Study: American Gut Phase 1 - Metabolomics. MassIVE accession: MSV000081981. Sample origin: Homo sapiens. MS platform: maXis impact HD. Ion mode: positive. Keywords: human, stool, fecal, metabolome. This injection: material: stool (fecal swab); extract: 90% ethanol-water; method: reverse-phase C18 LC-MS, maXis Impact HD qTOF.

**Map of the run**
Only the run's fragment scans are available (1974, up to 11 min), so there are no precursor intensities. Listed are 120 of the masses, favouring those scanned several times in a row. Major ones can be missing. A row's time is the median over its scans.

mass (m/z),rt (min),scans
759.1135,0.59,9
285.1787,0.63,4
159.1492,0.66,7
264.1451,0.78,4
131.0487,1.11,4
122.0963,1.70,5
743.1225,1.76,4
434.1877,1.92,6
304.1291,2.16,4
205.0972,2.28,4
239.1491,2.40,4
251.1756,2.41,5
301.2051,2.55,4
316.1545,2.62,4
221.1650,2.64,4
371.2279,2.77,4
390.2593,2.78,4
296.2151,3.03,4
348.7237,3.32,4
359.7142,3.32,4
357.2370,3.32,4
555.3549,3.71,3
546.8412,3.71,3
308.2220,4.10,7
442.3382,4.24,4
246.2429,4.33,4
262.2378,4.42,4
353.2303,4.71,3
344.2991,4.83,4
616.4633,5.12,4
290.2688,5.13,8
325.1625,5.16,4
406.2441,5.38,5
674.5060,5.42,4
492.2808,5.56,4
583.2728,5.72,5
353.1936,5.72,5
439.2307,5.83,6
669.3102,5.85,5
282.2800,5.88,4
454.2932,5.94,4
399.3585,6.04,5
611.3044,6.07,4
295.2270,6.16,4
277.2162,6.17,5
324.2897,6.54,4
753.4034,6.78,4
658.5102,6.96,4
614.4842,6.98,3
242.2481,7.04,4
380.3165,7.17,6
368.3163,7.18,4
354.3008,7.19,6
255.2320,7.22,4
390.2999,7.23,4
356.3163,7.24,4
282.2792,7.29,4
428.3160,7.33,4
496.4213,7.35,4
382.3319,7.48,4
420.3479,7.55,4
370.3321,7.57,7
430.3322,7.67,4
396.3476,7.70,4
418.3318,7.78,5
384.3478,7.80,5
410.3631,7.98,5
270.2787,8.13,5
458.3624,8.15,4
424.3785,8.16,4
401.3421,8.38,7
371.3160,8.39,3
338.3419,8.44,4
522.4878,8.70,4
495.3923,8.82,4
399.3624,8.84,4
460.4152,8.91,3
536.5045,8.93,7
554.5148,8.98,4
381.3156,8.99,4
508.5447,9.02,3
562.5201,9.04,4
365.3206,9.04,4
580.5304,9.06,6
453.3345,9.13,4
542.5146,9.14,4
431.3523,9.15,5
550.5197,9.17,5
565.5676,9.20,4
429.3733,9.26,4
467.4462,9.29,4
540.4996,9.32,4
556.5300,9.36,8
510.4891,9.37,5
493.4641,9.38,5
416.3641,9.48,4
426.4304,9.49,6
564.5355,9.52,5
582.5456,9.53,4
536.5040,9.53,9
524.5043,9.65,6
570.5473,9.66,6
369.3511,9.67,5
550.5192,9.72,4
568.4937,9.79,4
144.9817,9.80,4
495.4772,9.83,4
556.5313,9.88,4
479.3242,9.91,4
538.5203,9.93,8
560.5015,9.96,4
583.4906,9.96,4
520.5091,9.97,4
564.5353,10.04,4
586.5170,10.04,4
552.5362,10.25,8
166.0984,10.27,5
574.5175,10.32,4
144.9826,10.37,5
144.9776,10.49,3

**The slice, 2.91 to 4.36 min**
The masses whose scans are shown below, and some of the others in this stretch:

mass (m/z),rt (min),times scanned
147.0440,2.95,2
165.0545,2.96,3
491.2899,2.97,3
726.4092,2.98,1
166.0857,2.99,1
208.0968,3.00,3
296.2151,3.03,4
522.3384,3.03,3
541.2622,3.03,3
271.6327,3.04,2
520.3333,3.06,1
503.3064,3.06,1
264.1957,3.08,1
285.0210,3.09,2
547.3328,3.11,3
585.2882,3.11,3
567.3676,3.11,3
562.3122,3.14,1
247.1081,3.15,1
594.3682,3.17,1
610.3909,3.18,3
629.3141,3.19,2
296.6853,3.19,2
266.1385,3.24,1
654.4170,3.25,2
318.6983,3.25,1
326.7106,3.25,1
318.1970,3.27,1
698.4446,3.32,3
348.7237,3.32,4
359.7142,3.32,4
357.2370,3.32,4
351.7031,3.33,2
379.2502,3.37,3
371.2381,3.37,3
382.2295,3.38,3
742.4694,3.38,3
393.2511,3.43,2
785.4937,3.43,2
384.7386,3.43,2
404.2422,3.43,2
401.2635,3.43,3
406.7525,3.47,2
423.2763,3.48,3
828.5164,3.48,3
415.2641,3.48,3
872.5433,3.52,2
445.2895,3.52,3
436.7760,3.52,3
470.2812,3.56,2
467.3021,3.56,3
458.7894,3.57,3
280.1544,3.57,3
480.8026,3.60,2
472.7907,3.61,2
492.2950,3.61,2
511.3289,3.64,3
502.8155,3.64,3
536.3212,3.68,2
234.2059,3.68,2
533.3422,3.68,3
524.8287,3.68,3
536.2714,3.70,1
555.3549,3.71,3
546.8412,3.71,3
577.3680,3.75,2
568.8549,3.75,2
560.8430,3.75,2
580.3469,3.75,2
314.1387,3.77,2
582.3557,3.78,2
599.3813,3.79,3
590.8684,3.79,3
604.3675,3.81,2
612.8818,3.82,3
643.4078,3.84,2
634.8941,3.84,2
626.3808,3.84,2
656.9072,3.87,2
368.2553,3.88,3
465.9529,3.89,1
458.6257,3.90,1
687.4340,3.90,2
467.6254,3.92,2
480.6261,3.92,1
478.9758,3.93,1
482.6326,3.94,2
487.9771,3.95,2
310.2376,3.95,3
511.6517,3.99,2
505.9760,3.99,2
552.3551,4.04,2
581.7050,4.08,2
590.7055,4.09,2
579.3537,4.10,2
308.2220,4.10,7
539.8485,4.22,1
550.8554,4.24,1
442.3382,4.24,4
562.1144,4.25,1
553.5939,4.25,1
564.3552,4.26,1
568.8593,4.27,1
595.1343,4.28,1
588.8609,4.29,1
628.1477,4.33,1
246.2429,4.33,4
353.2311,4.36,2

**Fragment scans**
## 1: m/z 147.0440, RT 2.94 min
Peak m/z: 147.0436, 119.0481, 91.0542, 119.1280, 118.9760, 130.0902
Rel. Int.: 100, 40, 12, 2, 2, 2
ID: The ion is C9H7O2+. This ion alone may not settle the call.
Peaks:
- 91.0542 = C7H7+ (C2O2 lost)
- 119.0481 = C8H7O+ (CO lost)
- 147.0436 = C9H7O2+ (precursor)

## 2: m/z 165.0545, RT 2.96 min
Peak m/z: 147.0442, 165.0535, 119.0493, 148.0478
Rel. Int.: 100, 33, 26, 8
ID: The ion is C9H9O3+. Likely class: Cinnamic acids and derivatives.
Peaks:
- 119.0493 = C8H7O+ (CH2O2 lost)
- 147.0442 = C9H7O2+ (H2O lost)
- 165.0535 = C9H9O3+ (precursor)

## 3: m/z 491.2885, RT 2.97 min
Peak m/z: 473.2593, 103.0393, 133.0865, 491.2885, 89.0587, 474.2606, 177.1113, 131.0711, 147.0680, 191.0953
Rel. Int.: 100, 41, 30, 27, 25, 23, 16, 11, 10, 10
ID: Fragments with one fitting formula: 103.0393 C4H7O3+.

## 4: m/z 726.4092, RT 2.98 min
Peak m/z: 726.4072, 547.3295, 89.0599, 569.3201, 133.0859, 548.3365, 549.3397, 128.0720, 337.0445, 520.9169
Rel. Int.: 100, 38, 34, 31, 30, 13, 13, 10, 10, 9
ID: Best ion formula, uncertain: C30H64NO18+. This scan alone may not settle the call.

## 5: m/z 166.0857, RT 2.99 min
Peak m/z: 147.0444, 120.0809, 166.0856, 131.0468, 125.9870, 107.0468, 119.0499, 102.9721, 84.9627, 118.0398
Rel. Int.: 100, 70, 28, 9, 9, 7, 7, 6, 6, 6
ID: Best ion formula, uncertain: C9H12NO2+. This scan alone may not settle the call.

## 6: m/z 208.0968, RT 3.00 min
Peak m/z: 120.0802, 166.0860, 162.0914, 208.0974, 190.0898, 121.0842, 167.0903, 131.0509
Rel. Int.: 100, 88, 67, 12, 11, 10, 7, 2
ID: C11H13NO3, seen as [M+H]+. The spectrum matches N-acetylphenylalanine, CC(=O)NC(Cc1ccccc1)C(=O)O (MSI level 2). (Organic acids and derivatives > Carboxylic acids and derivatives).
Peaks:
- 120.0802 = C8H10N+ phenylalanine immonium
- 162.0914 = C10H12NO+ (CH2O2 lost)
- 166.0860 = C9H12NO2+ (C2H2O lost)
- 208.0974 = C11H14NO3+ (precursor)

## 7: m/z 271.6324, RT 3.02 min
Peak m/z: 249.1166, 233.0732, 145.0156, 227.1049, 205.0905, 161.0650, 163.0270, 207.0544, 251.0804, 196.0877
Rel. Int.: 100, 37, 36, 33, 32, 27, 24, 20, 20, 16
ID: Unknown.

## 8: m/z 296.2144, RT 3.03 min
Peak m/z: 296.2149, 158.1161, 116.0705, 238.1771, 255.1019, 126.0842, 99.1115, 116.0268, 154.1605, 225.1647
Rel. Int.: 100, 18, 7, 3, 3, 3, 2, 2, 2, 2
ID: No confident match or formula.

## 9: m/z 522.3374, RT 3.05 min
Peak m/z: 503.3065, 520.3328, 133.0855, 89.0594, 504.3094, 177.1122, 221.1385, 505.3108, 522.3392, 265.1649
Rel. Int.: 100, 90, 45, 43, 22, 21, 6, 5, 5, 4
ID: Fragments with one fitting formula: 133.0855 C6H13O3+, 89.0594 C4H9O2+. Possible markers: 133.0855 (polyethylene glycol unit), 89.0594 (polyethylene glycol unit).

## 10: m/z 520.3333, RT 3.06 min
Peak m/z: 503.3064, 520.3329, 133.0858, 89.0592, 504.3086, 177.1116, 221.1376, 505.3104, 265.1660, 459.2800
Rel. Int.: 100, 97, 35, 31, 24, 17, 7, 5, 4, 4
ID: [M+NH4]+ of C22H46O12, probably undecaethylene glycol, OCCOCCOCCOCCOCCOCCOCCOCCOCCOCCOCCO. Likely class: Organooxygen compounds.
Peaks:
- 89.0592 = C4H9O2+
- 133.0858 = C6H13O3+
- 177.1116 = C8H17O4+
- 221.1376 = C10H21O5+
- 503.3064 = C22H47O12+ (NH3 lost)
- 520.3329 = C22H50NO12+ (precursor)
Chance of each structure for C22H46O12 [M+NH4]+:
- undecaethylene glycol, OCCOCCOCCOCCOCCOCCOCCOCCOCCOCCOCCO: 86%
- not listed: 14%

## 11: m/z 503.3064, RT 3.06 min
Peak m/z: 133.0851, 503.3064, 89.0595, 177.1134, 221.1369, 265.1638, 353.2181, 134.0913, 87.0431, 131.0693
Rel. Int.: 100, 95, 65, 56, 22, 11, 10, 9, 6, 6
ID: Appears at about the same time as scan 10, and the two masses fit one molecule, C22H46O12, as [M+NH4]+ there and [M+H]+ here. So this ion is probably C22H47O12+.
Peaks:
- 87.0431 = C4H7O2+
- 89.0595 = C4H9O2+
- 131.0693 = C6H11O3+
- 133.0851 = C6H13O3+
- 265.1638 = C12H25O6+
- 503.3064 = C22H47O12+ (precursor)

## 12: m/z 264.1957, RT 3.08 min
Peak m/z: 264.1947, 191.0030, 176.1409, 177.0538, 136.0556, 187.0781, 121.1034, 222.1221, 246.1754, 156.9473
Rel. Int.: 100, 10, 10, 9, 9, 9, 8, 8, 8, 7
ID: Best ion formula, uncertain: C16H26NO2+. This scan alone may not settle the call.

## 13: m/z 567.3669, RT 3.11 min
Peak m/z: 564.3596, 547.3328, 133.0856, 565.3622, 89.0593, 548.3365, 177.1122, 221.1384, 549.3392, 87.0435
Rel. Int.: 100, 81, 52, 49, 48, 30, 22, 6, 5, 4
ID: Fragments with one fitting formula: 133.0856 C6H13O3+, 89.0593 C4H9O2+. Possible markers: 133.0856 (polyethylene glycol unit), 89.0593 (polyethylene glycol unit).

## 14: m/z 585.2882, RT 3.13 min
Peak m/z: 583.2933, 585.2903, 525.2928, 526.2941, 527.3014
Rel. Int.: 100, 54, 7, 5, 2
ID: Best ion formula, uncertain: C24H50KO13+. This ion alone may not settle the call. Some main peaks are unassigned, so the spectrum may be mixed.

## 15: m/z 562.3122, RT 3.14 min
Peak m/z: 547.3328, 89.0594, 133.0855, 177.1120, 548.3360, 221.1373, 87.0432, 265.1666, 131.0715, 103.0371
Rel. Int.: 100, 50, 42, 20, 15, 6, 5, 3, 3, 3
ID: Fragments with one fitting formula: 133.0855 C6H13O3+, 89.0594 C4H9O2+. Possible markers: 133.0855 (polyethylene glycol unit), 89.0594 (polyethylene glycol unit).

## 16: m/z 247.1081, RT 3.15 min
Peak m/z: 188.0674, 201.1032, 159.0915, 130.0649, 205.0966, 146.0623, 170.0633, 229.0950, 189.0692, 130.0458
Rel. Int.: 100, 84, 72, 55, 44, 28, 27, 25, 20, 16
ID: The ion is C13H15N2O3+. This ion alone may not settle the call.

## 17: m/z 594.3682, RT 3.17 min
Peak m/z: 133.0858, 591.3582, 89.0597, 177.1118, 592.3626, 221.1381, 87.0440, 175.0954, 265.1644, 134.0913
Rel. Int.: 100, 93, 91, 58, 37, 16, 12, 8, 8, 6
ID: C25H56NO14+; most likely C25H52O14 as [M+NH4]+. No structure assigned. Likely class: Organooxygen compounds.
Peaks:
- 87.0440 = C4H7O2+
- 89.0597 = C4H9O2+
- 133.0858 = C6H13O3+
- 175.0954 = C8H15O4+
- 177.1118 = C8H17O4+
- 221.1381 = C10H21O5+
- 265.1644 = C12H25O6+
Chance of each structure for C25H52O14 [M+NH4]+:
- OCCOCCOCCOCCOCCOCCOCCOCCOCCOCCOCCOCCOCO (in silico): 8%
- OCCOCCOCCOCCOCCOCCOCCOCCOCCOCCOCCOCC(O)CO (in silico): 5%
- not listed: 87%

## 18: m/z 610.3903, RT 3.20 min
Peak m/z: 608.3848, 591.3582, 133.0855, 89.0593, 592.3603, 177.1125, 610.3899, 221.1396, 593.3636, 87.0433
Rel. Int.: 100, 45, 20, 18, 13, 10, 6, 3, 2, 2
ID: Fragments with one fitting formula: 133.0855 C6H13O3+, 89.0593 C4H9O2+. Possible markers: 133.0855 (polyethylene glycol unit), 89.0593 (polyethylene glycol unit).

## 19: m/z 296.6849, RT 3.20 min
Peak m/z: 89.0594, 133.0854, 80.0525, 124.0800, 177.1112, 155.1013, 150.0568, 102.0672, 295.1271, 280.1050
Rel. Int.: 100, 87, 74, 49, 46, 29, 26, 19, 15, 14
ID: Fragments with one fitting formula: 89.0594 C4H9O2+. Possible markers: 89.0594 (polyethylene glycol unit).

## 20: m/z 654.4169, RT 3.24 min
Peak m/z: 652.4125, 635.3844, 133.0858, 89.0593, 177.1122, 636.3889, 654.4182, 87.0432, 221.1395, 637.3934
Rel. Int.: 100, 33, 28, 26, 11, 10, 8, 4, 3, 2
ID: [M+NH4]+ of C28H58O15, probably HO-PEG14-OH, OCCOCCOCCOCCOCCOCCOCCOCCOCCOCCOCCOCCOCCOCCO. The selected precursor is its M+2 isotope peak.

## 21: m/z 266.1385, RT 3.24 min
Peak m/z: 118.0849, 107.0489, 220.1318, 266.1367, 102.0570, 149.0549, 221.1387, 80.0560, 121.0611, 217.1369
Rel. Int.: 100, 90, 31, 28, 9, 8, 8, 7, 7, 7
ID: Best ion formula, uncertain: C14H20NO4+.

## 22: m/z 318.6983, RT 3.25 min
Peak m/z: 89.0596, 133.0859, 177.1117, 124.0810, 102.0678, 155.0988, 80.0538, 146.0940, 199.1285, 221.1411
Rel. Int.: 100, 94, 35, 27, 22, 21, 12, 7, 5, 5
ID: Fragments with one fitting formula: 89.0596 C4H9O2+. Possible markers: 89.0596 (polyethylene glycol unit).

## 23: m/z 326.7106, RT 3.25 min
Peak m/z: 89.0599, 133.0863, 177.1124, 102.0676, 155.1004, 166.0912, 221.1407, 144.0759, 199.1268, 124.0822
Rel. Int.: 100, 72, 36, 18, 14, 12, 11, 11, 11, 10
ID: Fragments with one fitting formula: 89.0599 C4H9O2+. Possible markers: 89.0599 (polyethylene glycol unit).

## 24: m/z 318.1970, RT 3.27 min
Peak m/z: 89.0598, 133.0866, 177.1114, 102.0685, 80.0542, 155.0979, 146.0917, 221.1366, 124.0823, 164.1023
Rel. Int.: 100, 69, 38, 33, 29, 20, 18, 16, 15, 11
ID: Fragments with one fitting formula: 146.0917 C5H12N3O2+, 89.0598 C4H9O2+. Possible markers: 89.0598 (polyethylene glycol unit).

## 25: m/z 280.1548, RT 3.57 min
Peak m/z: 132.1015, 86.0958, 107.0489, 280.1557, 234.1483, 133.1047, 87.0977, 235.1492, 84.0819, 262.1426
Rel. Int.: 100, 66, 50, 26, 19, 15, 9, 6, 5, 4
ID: Best ion formula, uncertain: C15H22NO4+. This scan alone may not settle the call.
Peaks:
- 86.0958 = C5H12N+ (C10H10O4 lost)
- 107.0489 = C7H7O+ (C8H15NO3 lost)
- 132.1015 = C6H14NO2+ (C9H8O2 lost)
- 234.1483 = C14H20NO2+ (CH2O2 lost)
- 262.1426 = C15H20NO3+ (H2O lost)
- 280.1557 = C15H22NO4+ (precursor)

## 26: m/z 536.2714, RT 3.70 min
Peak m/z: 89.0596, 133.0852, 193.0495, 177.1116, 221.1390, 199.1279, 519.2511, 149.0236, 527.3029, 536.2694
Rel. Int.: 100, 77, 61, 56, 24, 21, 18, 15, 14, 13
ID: C24H42NO12+; most likely C24H38O12 as [M+NH4]+. No structure assigned. Likely class: Benzene and substituted derivatives.
Peaks:
- 89.0596 = C4H9O2+
- 133.0852 = C6H13O3+
- 149.0236 = C8H5O3+
- 177.1116 = C8H17O4+
- 193.0495 = C10H9O4+
- 536.2694 = C24H42NO12+ (precursor)
Chance of each structure for C24H38O12 [M+NH4]+:
- O=C(O)c1ccccc1C(=O)OCCOCCOCCOCCOCCOCCOCCOCCO (in silico): 19%
- O=C(OCCOCCOCCOCCO)c1ccccc1C(=O)OCCOCCOCCOCCO: 5%
- not listed: 76%

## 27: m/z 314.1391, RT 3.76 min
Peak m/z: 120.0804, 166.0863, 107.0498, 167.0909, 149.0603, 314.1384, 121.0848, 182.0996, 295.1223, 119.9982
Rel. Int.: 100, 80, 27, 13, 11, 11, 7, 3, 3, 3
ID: The ion is C18H20NO4+. This scan alone may not settle the call.
Peaks:
- 107.0498 = C7H7O+
- 120.0804 = C8H10N+ (C10H10O4 lost)
- 149.0603 = C9H9O2+ (C9H11NO2 lost)
- 166.0863 = C9H12NO2+ (C9H8O2 lost)
- 314.1384 = C18H20NO4+ (precursor)

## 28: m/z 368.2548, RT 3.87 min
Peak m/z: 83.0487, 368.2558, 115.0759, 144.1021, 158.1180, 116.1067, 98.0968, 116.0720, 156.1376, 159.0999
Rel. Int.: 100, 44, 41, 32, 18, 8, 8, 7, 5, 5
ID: C19H34N3O4+; most likely C19H33N3O4 as [M+H]+. No structure assigned.
Peaks:
- 83.0487 = C5H7O+
- 98.0968 = C6H12N+
- 115.0759 = C6H11O2+
- 116.1067 = C6H14NO+
- 144.1021 = C7H14NO2+
- 156.1376 = C9H18NO+
- 158.1180 = C8H16NO2+
- 368.2558 = C19H34N3O4+ (precursor)
Chance of each structure for C19H33N3O4 [M+H]+:
- O=C(NCC1(N2CCOCC2)CCCCC1)N1CCC2(CC1)OCCO2 (in silico): 10%
- not listed: 90%

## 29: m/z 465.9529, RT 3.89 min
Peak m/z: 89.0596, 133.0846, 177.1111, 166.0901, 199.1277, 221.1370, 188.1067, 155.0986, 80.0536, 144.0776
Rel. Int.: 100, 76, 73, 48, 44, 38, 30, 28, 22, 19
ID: Fragments with one fitting formula: 89.0596 C4H9O2+. Possible markers: 89.0596 (polyethylene glycol unit).

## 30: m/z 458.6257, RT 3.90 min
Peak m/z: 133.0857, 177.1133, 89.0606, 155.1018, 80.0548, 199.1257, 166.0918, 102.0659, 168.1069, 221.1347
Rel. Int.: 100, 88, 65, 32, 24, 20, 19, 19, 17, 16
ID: Fragments with one fitting formula: 133.0857 C6H13O3+, 102.0659 C3H8N3O+. Possible markers: 133.0857 (polyethylene glycol unit).

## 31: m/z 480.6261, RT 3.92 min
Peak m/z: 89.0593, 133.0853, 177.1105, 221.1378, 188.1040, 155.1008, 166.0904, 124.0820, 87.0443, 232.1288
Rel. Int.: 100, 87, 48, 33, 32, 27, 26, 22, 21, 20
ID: Fragments with one fitting formula: 89.0593 C4H9O2+, 87.0443 C4H7O2+. Possible markers: 89.0593 (polyethylene glycol unit).

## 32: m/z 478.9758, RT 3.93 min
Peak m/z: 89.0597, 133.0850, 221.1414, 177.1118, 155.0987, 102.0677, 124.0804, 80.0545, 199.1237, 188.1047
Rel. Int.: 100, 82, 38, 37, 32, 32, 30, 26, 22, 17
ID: Fragments with one fitting formula: 89.0597 C4H9O2+. Possible markers: 89.0597 (polyethylene glycol unit).

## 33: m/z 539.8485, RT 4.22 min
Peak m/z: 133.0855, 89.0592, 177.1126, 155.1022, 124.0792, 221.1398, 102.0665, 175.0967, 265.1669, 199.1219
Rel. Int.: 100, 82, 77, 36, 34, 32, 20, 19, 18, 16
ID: Fragments with one fitting formula: 133.0855 C6H13O3+, 89.0592 C4H9O2+. Possible markers: 133.0855 (polyethylene glycol unit), 89.0592 (polyethylene glycol unit).

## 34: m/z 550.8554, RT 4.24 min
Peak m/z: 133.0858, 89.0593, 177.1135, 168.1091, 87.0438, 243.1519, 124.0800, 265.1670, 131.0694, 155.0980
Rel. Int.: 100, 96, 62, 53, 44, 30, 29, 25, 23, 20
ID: Fragments with one fitting formula: 133.0858 C6H13O3+, 89.0593 C4H9O2+, 87.0438 C4H7O2+. Possible markers: 133.0858 (polyethylene glycol unit), 89.0593 (polyethylene glycol unit).

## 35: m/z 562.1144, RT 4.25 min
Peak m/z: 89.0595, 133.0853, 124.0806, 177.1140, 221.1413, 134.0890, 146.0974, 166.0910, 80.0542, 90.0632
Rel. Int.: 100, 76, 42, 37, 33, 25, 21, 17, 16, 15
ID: Fragments with one fitting formula: 89.0595 C4H9O2+. Possible markers: 89.0595 (polyethylene glycol unit).

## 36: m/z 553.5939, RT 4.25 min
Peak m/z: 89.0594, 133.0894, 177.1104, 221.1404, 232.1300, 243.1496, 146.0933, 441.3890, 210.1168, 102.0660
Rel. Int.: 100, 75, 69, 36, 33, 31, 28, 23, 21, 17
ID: Fragments with one fitting formula: 102.0660 C3H8N3O+, 89.0594 C4H9O2+. Possible markers: 89.0594 (polyethylene glycol unit).

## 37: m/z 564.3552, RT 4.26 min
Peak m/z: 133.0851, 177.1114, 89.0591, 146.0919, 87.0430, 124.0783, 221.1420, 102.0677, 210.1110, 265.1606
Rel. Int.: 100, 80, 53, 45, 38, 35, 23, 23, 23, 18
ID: Fragments with one fitting formula: 146.0919 C5H12N3O2+, 89.0591 C4H9O2+. Possible markers: 89.0591 (polyethylene glycol unit).

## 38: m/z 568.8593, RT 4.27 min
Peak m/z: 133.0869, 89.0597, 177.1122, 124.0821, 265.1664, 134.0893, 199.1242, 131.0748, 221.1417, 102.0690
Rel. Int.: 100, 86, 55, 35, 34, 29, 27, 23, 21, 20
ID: Fragments with one fitting formula: 89.0597 C4H9O2+. Possible markers: 89.0597 (polyethylene glycol unit).

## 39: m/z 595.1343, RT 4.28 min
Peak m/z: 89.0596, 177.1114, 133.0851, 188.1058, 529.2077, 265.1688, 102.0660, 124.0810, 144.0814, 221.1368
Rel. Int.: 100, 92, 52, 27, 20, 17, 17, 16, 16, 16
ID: Fragments with one fitting formula: 102.0660 C3H8N3O+, 89.0596 C4H9O2+. Possible markers: 89.0596 (polyethylene glycol unit).

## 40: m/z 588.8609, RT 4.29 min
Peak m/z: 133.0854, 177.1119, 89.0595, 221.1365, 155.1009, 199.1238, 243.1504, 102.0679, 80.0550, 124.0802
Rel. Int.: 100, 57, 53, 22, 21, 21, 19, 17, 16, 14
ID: Fragments with one fitting formula: 133.0854 C6H13O3+, 89.0595 C4H9O2+. Possible markers: 133.0854 (polyethylene glycol unit), 89.0595 (polyethylene glycol unit).

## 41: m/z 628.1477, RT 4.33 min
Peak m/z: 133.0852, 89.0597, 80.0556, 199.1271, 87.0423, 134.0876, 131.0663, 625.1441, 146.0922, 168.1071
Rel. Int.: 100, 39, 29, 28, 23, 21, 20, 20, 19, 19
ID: Fragments with one fitting formula: 146.0922 C5H12N3O2+, 89.0597 C4H9O2+. Possible markers: 89.0597 (polyethylene glycol unit).

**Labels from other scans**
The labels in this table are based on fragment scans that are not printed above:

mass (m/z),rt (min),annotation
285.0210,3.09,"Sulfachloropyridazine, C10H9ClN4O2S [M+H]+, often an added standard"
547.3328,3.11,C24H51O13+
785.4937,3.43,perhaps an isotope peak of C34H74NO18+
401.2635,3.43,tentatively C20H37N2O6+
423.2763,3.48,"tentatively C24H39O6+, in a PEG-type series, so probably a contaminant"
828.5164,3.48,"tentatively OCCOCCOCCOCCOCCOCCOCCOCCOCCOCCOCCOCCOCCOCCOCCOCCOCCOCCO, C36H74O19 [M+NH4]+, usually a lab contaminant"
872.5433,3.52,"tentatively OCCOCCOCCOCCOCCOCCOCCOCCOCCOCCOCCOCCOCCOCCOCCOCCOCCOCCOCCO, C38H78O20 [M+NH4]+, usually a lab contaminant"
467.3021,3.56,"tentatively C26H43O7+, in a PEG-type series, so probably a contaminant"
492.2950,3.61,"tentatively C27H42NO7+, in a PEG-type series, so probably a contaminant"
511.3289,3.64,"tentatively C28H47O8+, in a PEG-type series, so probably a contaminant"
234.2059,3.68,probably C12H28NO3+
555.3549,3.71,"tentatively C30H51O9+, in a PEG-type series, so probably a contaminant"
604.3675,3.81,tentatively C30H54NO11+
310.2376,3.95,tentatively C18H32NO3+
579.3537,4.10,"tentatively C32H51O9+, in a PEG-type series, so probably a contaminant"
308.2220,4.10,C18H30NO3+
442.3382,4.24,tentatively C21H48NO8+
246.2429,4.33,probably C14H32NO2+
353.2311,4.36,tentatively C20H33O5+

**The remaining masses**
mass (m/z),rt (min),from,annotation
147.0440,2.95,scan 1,probably C9H7O2+
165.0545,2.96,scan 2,C9H9O3+
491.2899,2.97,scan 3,unknown
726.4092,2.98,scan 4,tentatively C30H64NO18+
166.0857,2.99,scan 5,tentatively C9H12NO2+
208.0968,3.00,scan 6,"putatively N-acetylphenylalanine, C11H13NO3 [M+H]+"
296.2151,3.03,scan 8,unknown
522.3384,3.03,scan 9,unknown
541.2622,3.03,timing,"probably [M+K]+ of the molecule that gives 520.3333 (likely undecaethylene glycol), usually a lab contaminant"
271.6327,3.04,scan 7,unknown
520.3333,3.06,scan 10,"likely undecaethylene glycol, C22H46O12 [M+NH4]+, usually a lab contaminant"
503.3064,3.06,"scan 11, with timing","probably [M+H]+ of the molecule that gives 520.3333 (likely undecaethylene glycol), usually a lab contaminant"
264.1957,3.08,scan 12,tentatively C16H26NO2+
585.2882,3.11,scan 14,tentatively C24H50KO13+ (the spectrum may be mixed)
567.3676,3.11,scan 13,unknown
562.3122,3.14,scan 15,unknown
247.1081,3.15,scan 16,probably C13H15N2O3+
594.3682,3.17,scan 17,probably C25H52O14 [M+NH4]+
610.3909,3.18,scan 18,unknown
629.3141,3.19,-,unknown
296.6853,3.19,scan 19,unknown
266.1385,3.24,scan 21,tentatively C14H20NO4+
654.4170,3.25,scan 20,perhaps an isotope peak of C28H62NO15+
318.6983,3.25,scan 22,unknown
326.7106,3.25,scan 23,unknown
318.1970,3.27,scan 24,unknown
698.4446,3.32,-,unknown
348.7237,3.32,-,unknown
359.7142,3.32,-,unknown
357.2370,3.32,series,"likely a PEG-type polymer or detergent, in a series with steps of C2H4O"
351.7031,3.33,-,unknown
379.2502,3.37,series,"likely a PEG-type polymer or detergent, in a series with steps of C2H4O"
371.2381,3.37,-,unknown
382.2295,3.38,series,"likely a PEG-type polymer or detergent, in a series with steps of C2H4O"
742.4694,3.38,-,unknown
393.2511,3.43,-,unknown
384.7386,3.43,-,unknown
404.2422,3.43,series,"likely a PEG-type polymer or detergent, in a series with steps of C2H4O"
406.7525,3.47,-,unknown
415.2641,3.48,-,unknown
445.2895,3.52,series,"likely a PEG-type polymer or detergent, in a series with steps of C2H4O"
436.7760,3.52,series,"likely a PEG-type polymer or detergent, in a series with steps of C2H4O"
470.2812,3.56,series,"likely a PEG-type polymer or detergent, in a series with steps of C2H4O"
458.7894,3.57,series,"likely a PEG-type polymer or detergent, in a series with steps of C2H4O"
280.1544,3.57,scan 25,tentatively C15H22NO4+
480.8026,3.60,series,"likely a PEG-type polymer or detergent, in a series with steps of C2H4O"
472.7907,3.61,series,"likely a PEG-type polymer or detergent, in a series with steps of C2H4O"
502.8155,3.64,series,"likely a PEG-type polymer or detergent, in a series with steps of C2H4O"
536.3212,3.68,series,"likely a PEG-type polymer or detergent, in a series with steps of C2H4O"
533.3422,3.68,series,"likely a PEG-type polymer or detergent, in a series with steps of C2H4O"
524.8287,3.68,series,"likely a PEG-type polymer or detergent, in a series with steps of C2H4O"
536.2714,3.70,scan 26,probably C24H38O12 [M+NH4]+
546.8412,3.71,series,"likely a PEG-type polymer or detergent, in a series with steps of C2H4O"
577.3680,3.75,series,"likely a PEG-type polymer or detergent, in a series with steps of C2H4O"
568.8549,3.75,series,"likely a PEG-type polymer or detergent, in a series with steps of C2H4O"
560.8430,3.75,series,"likely a PEG-type polymer or detergent, in a series with steps of C2H4O"
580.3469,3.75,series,"likely a PEG-type polymer or detergent, in a series with steps of C2H4O"
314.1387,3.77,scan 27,probably C18H20NO4+
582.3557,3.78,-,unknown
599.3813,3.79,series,"likely a PEG-type polymer or detergent, in a series with steps of C2H4O"
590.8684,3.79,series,"likely a PEG-type polymer or detergent, in a series with steps of C2H4O"
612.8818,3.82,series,"likely a PEG-type polymer or detergent, in a series with steps of C2H4O"
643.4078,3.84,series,"likely a PEG-type polymer or detergent, in a series with steps of C2H4O"
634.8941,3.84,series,"likely a PEG-type polymer or detergent, in a series with steps of C2H4O"
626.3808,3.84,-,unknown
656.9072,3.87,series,"likely a PEG-type polymer or detergent, in a series with steps of C2H4O"
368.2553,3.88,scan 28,probably C19H33N3O4 [M+H]+
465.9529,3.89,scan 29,unknown
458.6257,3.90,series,"likely a PEG-type polymer or detergent, in a series with steps of C2H4O"
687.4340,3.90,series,"likely a PEG-type polymer or detergent, in a series with steps of C2H4O"
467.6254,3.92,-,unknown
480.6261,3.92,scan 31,unknown
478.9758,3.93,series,"likely a PEG-type polymer or detergent, in a series with steps of C2H4O"
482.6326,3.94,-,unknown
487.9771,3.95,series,"likely a PEG-type polymer or detergent, in a series with steps of C2H4O"
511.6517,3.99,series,"likely a PEG-type polymer or detergent, in a series with steps of C2H4O"
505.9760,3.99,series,"likely a PEG-type polymer or detergent, in a series with steps of C2H4O"
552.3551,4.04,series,"likely a PEG-type polymer or detergent, in a series with steps of C2H4O"
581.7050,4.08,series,"likely a PEG-type polymer or detergent, in a series with steps of C2H4O"
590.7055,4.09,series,"likely a PEG-type polymer or detergent, in a series with steps of C2H4O"
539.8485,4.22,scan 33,unknown
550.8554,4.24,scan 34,unknown
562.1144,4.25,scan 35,unknown
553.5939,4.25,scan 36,unknown
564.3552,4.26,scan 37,unknown
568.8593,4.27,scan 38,unknown
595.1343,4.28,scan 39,unknown
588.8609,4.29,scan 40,unknown
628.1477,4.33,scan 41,unknown

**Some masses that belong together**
- At 3.06 min, 3 masses probably come from one molecule, likely undecaethylene glycol (C22H46O12), usually a lab contaminant: 520.3333 [M+NH4]+, 503.3064 [M+H]+ and 541.2622 [M+K]+.